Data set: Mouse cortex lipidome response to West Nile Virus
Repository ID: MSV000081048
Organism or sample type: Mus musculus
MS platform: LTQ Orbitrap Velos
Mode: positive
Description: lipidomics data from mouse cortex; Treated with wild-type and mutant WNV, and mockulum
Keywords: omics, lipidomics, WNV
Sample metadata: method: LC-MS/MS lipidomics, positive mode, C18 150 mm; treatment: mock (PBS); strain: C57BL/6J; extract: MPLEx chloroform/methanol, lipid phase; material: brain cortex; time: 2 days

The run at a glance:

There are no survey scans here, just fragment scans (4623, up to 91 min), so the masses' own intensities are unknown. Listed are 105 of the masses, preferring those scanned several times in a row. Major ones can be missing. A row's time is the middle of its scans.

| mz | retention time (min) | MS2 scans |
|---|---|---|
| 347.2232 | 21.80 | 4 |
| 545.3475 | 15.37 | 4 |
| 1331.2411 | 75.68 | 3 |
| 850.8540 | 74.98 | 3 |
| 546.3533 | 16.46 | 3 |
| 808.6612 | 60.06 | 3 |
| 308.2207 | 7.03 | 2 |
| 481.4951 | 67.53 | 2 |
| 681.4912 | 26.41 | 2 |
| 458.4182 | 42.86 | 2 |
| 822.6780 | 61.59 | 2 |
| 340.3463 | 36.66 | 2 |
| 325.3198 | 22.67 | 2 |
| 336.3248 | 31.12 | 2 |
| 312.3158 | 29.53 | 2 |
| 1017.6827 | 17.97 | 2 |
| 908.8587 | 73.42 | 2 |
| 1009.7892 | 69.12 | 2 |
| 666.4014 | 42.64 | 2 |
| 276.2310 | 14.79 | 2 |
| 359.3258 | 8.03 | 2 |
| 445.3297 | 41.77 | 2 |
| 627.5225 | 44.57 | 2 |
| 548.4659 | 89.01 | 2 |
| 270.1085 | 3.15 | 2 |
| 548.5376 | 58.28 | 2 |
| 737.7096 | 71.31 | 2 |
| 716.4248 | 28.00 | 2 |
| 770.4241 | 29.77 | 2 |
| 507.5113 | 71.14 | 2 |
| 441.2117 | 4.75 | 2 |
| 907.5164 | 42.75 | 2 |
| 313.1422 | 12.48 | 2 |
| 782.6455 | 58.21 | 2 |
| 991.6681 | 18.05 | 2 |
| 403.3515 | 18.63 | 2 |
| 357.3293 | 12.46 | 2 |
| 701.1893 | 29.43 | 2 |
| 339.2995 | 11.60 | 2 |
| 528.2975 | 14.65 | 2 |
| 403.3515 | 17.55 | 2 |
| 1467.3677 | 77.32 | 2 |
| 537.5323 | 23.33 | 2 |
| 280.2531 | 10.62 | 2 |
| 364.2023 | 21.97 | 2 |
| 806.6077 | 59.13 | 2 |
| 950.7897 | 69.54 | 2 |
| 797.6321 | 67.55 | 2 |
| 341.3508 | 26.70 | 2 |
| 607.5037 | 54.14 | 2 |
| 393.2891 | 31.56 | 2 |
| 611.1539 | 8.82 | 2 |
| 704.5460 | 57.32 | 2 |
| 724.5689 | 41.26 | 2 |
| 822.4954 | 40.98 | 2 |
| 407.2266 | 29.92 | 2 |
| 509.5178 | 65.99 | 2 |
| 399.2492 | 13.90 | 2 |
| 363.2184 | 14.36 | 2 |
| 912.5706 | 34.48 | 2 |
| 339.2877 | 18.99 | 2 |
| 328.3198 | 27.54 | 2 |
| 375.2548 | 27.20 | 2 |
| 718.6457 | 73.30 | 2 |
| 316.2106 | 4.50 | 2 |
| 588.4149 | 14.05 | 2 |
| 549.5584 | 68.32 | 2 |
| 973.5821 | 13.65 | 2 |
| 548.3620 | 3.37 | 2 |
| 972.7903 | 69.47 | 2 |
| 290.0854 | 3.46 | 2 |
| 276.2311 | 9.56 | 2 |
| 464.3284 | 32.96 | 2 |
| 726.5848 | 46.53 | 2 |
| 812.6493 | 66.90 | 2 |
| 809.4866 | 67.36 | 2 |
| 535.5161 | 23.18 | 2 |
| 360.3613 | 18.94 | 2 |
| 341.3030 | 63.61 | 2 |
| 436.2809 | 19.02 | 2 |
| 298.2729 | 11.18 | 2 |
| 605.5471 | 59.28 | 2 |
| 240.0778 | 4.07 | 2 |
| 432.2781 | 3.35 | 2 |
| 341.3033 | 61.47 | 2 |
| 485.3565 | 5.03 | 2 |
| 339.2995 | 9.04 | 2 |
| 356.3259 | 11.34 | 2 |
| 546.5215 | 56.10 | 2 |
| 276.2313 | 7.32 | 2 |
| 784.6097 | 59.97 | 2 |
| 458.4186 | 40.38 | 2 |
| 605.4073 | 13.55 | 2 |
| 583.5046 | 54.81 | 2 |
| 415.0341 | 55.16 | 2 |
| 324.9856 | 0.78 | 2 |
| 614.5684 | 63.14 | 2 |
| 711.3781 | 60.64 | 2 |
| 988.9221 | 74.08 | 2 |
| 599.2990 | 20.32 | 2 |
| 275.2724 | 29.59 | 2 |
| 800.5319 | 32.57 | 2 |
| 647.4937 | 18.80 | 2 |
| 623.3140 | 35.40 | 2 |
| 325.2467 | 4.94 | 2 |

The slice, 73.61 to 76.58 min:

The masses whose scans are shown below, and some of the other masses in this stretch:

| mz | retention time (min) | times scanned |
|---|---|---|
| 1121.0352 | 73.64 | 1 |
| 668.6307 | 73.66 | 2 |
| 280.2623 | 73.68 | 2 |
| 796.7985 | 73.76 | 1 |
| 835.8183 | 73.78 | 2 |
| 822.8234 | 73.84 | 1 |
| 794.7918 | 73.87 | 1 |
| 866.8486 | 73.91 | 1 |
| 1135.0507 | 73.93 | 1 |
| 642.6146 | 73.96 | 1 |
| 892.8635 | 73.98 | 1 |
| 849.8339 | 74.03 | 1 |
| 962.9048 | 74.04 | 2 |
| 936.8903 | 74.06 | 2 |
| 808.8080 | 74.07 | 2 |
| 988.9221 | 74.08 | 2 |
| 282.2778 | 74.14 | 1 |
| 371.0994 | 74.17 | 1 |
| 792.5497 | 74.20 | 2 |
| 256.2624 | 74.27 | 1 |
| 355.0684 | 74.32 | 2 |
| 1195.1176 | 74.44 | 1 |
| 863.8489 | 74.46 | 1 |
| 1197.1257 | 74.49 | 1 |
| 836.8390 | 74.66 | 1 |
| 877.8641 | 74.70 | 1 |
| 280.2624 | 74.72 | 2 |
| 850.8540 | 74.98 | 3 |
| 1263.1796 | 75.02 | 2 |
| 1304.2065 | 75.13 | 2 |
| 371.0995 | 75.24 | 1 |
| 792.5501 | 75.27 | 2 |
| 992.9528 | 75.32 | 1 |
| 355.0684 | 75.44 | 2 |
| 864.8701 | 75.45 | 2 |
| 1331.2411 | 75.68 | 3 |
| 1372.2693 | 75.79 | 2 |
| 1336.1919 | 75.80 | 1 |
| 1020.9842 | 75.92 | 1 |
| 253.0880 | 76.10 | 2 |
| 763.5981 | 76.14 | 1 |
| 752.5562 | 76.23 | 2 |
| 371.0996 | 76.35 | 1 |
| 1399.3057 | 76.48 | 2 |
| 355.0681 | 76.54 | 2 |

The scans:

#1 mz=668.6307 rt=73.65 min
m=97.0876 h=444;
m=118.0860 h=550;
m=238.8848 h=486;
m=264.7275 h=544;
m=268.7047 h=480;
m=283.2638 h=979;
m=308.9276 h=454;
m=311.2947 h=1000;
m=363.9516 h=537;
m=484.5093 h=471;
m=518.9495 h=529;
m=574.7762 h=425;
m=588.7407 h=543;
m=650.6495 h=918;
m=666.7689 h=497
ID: Tentative composition C45H82NO2+.

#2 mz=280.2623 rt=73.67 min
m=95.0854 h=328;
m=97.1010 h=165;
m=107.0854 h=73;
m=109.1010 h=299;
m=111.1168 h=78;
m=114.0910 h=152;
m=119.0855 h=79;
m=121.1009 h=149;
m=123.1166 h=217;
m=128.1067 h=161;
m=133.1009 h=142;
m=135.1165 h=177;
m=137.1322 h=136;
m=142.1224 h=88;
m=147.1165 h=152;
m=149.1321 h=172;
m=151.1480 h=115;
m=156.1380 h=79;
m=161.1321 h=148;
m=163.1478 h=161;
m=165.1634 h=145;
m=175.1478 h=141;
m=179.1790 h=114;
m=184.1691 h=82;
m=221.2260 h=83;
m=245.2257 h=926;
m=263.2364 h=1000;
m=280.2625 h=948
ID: Likely formula C18H33NO ([M+H]+, ion C18H34NO+). Estimated probability 0.88. Likely class: Fatty Acyls.
Peaks:
- 280.2625: C18H34NO+ (precursor)
- 263.2364: C18H31O+ (NH3 lost)
- 245.2257: C18H29+ (H2O + NH3 lost)
- 221.2260: C16H29+ (C2H5NO lost)
- 184.1691: C11H22NO+ (C7H12 lost)
- 179.1790: C13H23+ (C5H11NO lost)
- 165.1634: C12H21+ (C6H13NO lost)
- 163.1478: C12H19+ (C6H15NO lost)
- 156.1380: C9H18NO+ (C9H16 lost)
- 151.1480: C11H19+ (C7H15NO lost)
- 149.1321: C11H17+ (C7H17NO lost)
- 147.1165: C11H15+
- 142.1224: C8H16NO+ (C10H18 lost)
- 137.1322: C10H17+ (C8H17NO lost)
- 135.1165: C10H15+ (C8H19NO lost)
- 133.1009: C10H13+
- 128.1067: C7H14NO+ (C11H20 lost)
- 123.1166: C9H15+ (C9H19NO lost)
- 121.1009: C9H13+ (C9H21NO lost)
- 119.0855: C9H11+
- 114.0910: C6H12NO+ (C12H22 lost)
- 111.1168: C8H15+ (C10H19NO lost)
- 109.1010: C8H13+ (C10H21NO lost)
- 107.0854: C8H11+ (C10H23NO lost)
- 97.1010: C7H13+ (C11H21NO lost)
- 95.0854: C7H11+ (C11H23NO lost)

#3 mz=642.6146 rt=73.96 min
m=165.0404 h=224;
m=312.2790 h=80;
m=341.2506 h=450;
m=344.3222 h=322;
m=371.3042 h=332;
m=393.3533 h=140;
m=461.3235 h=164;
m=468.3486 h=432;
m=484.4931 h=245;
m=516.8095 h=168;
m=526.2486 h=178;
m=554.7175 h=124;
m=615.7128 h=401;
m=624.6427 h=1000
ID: Tentative composition C43H80NO2+. This scan alone may not settle the call.

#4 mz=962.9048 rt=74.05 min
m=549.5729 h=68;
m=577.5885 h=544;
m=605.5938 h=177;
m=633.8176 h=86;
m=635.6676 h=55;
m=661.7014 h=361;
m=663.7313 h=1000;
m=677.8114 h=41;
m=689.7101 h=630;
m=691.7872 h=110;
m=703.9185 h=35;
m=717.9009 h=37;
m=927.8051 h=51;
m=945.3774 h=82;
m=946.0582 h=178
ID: Tentative composition C61H120NO6+.

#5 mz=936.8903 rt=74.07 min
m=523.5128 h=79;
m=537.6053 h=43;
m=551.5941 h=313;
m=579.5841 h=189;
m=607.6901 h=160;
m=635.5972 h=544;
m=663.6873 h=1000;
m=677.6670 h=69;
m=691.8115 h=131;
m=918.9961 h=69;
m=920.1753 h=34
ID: Composition C59H118NO6+; not identified further. Estimated probability 1.00.
Peaks:
- 635.5972: C41H79O4+

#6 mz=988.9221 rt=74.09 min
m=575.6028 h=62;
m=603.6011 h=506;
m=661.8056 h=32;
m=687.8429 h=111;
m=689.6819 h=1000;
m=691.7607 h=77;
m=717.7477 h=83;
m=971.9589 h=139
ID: Likely formula C63H118O6 ([M+NH4]+, ion C63H122NO6+). Estimated probability 0.76.
Peaks:
- 717.7477: C49H97O2+
- 689.6819: C46H89O3+

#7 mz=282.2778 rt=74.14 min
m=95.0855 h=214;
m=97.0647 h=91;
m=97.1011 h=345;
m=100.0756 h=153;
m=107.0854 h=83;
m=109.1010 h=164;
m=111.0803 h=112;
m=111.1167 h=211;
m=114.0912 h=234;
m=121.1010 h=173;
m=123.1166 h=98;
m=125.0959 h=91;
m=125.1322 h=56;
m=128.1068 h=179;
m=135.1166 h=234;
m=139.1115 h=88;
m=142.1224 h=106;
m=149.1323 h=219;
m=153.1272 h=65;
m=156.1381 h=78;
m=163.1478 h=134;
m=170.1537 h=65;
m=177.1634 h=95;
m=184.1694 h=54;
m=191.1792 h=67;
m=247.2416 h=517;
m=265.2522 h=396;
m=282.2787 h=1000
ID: Tentatively the lipid FA 18:1 amide (C18H35NO, [M+H]+). Estimated probability 0.53.
Peaks:
- 282.2787: C18H36NO+ (precursor)
- 265.2522: C18H33O+ (NH3 lost)
- 247.2416: C18H31+ (H2O + NH3 lost)
- 184.1694: C11H22NO+ (C7H14 lost)
- 170.1537: C10H20NO+ (C8H16 lost)
- 156.1381: C9H18NO+ (C9H18 lost)
- 153.1272: C10H17O+ (C8H19N lost)
- 149.1323: C11H17+
- 142.1224: C8H16NO+ (C10H20 lost)
- 139.1115: C9H15O+ (C9H21N lost)
- 135.1166: C10H15+
- 128.1068: C7H14NO+ (C11H22 lost)
- 125.1322: C9H17+ (C9H19NO lost)
- 125.0959: C8H13O+ (C10H23N lost)
- 123.1166: C9H15+ (C9H21NO lost)
- 121.1010: C9H13+
- 114.0912: C6H12NO+ (C12H24 lost)
- 111.1167: C8H15+ (C10H21NO lost)
- 111.0803: C7H11O+ (C11H25N lost)
- 109.1010: C8H13+ (C10H23NO lost)
- 107.0854: C8H11+
- 100.0756: C5H10NO+ (C13H26 lost)
- 97.1011: C7H13+ (C11H23NO lost)
- 97.0647: C6H9O+ (C12H27N lost)
- 95.0855: C7H11+ (C11H25NO lost)

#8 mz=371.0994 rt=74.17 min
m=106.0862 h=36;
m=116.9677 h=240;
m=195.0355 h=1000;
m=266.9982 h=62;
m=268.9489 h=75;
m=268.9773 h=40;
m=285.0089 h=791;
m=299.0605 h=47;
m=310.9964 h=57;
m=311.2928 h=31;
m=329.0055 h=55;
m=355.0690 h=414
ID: Reads as siloxane background ion. Estimated probability 0.95.

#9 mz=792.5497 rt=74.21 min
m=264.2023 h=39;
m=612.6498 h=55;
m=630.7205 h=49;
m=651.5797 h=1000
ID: Composition C45H79NO8P+; not identified further. This scan alone may not settle the call.

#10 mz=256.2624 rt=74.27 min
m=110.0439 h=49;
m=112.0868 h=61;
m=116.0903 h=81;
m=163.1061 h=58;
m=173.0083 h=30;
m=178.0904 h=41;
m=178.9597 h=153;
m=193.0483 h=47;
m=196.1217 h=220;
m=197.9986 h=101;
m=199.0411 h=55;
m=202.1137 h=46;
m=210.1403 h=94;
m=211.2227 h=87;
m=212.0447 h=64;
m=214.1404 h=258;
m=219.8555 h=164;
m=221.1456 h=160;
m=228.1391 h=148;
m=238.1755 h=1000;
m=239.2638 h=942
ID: Tentative composition C16H34NO+.

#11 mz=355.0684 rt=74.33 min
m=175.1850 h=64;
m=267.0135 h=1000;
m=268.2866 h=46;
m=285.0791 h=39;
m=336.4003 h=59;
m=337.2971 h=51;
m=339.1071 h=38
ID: Reads as siloxane background ion. This scan alone may not settle the call. Estimated probability 0.93.

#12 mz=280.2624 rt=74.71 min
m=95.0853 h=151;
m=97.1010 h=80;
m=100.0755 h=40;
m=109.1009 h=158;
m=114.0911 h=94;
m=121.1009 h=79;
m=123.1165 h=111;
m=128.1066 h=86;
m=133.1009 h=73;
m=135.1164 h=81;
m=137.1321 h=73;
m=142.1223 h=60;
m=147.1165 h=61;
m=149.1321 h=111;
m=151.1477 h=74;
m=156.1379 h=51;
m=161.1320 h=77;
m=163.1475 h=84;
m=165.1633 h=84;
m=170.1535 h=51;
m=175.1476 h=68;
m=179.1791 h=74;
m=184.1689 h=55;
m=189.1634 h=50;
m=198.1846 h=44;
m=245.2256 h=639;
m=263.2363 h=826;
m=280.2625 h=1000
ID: Likely formula C18H33NO ([M+H]+, ion C18H34NO+). Estimated probability 0.88. Likely class: Fatty Acyls.
Peaks:
- 280.2625: C18H34NO+ (precursor)
- 263.2363: C18H31O+ (NH3 lost)
- 245.2256: C18H29+ (H2O + NH3 lost)
- 198.1846: C12H24NO+ (C6H10 lost)
- 184.1689: C11H22NO+ (C7H12 lost)
- 179.1791: C13H23+ (C5H11NO lost)
- 170.1535: C10H20NO+ (C8H14 lost)
- 165.1633: C12H21+ (C6H13NO lost)
- 163.1475: C12H19+ (C6H15NO lost)
- 156.1379: C9H18NO+ (C9H16 lost)
- 151.1477: C11H19+ (C7H15NO lost)
- 149.1321: C11H17+ (C7H17NO lost)
- 147.1165: C11H15+
- 142.1223: C8H16NO+ (C10H18 lost)
- 137.1321: C10H17+ (C8H17NO lost)
- 135.1164: C10H15+ (C8H19NO lost)
- 133.1009: C10H13+
- 128.1066: C7H14NO+ (C11H20 lost)
- 123.1165: C9H15+ (C9H19NO lost)
- 121.1009: C9H13+ (C9H21NO lost)
- 114.0911: C6H12NO+ (C12H22 lost)
- 109.1009: C8H13+ (C10H21NO lost)
- 100.0755: C5H10NO+ (C13H24 lost)
- 97.1010: C7H13+ (C11H21NO lost)
- 95.0853: C7H11+ (C11H23NO lost)

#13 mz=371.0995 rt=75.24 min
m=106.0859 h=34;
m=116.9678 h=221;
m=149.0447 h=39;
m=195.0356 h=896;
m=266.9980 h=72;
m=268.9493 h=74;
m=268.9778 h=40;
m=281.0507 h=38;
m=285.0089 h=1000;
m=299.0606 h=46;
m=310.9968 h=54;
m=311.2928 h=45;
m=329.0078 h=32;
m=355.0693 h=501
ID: Reads as siloxane background ion. Estimated probability 0.95.

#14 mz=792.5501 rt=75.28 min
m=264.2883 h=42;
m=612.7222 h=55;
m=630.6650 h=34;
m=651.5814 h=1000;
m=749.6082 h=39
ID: Tentative composition C45H79NO8P+.

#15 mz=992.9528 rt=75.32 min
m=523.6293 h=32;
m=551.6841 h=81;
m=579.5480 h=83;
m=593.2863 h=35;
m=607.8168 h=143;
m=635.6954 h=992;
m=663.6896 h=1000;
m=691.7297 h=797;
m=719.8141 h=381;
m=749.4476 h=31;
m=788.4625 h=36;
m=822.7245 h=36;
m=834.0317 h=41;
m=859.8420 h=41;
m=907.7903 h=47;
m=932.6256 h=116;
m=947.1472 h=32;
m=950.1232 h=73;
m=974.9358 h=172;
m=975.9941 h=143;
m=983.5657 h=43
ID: Composition C63H126NO6+; not identified further. Estimated probability 0.98.
Peaks:
- 859.8420: C57H111O4+ (C6H15NO2 lost)
- 691.7297: C47H95O2+

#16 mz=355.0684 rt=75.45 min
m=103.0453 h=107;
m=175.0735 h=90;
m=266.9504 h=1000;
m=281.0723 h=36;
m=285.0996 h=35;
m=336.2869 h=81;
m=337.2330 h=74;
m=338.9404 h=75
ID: Reads as siloxane background ion. This scan alone may not settle the call. Estimated probability 0.93.

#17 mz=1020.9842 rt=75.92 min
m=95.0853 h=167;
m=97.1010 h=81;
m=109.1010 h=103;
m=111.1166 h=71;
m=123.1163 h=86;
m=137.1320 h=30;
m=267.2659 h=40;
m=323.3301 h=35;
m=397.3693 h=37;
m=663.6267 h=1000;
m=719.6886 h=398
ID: [M+NH4]+ of TG 62:0, C65H126O6 (rule-based lipid annotation).
Peaks:
- 719.6886: C47H91O4+
- 663.6267: C43H83O4+
- 123.1163: C9H15+
- 111.1166: C8H15+
- 109.1010: C8H13+
- 97.1010: C7H13+
- 95.0853: C7H11+

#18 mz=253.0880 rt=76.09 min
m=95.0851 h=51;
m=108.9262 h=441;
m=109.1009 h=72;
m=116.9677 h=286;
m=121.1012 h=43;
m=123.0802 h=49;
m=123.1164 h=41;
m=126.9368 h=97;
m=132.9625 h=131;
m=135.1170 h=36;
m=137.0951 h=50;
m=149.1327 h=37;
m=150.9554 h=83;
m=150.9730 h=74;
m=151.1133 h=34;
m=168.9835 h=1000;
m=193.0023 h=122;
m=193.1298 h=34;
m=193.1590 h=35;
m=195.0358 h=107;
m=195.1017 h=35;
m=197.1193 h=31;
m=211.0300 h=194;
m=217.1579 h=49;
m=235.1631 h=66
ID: Fragments with one fitting formula: 109.1009 C8H13+, 95.0851 C7H11+.

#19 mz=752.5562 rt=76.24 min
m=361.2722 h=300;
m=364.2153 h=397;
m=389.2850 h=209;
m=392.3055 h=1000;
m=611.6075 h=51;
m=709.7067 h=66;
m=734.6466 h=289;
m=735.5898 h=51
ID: Tentative composition C43H79NO7P+. Estimated probability 0.71. Likely class: Glycerophospholipids.
Peaks:
- 364.2153: C21H33O3P+•
- 361.2722: C23H37O3+

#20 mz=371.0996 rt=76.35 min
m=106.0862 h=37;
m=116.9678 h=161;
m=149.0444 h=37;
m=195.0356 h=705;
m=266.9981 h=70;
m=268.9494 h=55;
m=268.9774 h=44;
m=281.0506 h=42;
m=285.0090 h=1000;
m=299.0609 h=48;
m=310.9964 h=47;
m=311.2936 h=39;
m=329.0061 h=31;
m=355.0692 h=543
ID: Reads as siloxane background ion. Estimated probability 0.95.

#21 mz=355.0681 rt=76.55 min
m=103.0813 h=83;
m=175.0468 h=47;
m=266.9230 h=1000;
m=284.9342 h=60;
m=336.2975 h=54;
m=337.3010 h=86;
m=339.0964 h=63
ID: Reads as siloxane background ion. This scan alone may not settle the call. Estimated probability 0.93.

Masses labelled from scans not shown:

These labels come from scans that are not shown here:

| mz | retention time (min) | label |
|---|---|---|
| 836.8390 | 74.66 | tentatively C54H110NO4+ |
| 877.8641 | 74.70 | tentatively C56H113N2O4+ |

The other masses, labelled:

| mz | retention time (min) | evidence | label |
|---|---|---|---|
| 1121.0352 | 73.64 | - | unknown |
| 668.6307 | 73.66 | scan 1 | tentatively C45H82NO2+ |
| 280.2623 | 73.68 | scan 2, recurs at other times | probably C18H33NO [M+H]+ (perhaps background, or a peak's tail) |
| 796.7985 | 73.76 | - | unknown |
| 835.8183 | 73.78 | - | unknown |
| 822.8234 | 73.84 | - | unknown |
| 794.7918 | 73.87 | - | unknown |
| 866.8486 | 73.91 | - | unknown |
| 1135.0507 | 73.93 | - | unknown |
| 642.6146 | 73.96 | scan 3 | tentatively C43H80NO2+ |
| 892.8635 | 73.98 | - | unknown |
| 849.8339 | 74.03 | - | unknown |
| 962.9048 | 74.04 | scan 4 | tentatively C61H120NO6+ |
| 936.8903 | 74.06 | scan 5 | C59H118NO6+ |
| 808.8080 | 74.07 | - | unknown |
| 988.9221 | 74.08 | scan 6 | probably C63H118O6 [M+NH4]+ |
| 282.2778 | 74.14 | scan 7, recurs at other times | tentatively FA 18:1 amide, C18H35NO [M+H]+, usually a lab contaminant (perhaps background, or a peak's tail) |
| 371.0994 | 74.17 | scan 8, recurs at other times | probably a siloxane background ion (perhaps background, or a peak's tail) |
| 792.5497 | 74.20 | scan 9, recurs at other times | probably C45H79NO8P+ (perhaps background, or a peak's tail) |
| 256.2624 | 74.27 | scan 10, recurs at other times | tentatively C16H34NO+ (perhaps background, or a peak's tail) |
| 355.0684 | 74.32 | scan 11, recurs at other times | probably a siloxane background ion (perhaps background, or a peak's tail) |
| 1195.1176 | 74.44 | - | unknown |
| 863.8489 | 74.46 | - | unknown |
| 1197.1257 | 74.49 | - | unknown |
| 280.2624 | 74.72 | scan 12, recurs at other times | probably C18H33NO [M+H]+ (perhaps background, or a peak's tail) |
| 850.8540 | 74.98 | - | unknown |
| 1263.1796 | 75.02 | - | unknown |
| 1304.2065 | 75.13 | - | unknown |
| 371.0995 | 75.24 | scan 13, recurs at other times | probably a siloxane background ion (perhaps background, or a peak's tail) |
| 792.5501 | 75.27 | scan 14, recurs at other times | tentatively C45H79NO8P+ (perhaps background, or a peak's tail) |
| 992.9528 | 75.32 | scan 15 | C63H126NO6+ |
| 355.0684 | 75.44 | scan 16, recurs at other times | probably a siloxane background ion (perhaps background, or a peak's tail) |
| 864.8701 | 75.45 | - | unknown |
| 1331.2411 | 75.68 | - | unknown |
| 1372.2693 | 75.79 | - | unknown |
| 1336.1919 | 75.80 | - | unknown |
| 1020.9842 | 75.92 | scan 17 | TG 62:0, C65H126O6 [M+NH4]+ |
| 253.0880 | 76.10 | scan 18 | unknown |
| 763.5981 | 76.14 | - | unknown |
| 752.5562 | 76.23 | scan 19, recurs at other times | tentatively C43H79NO7P+ (perhaps background, or a peak's tail) |
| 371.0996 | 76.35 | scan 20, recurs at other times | probably a siloxane background ion (perhaps background, or a peak's tail) |
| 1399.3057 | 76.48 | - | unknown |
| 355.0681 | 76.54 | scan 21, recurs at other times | probably a siloxane background ion (perhaps background, or a peak's tail) |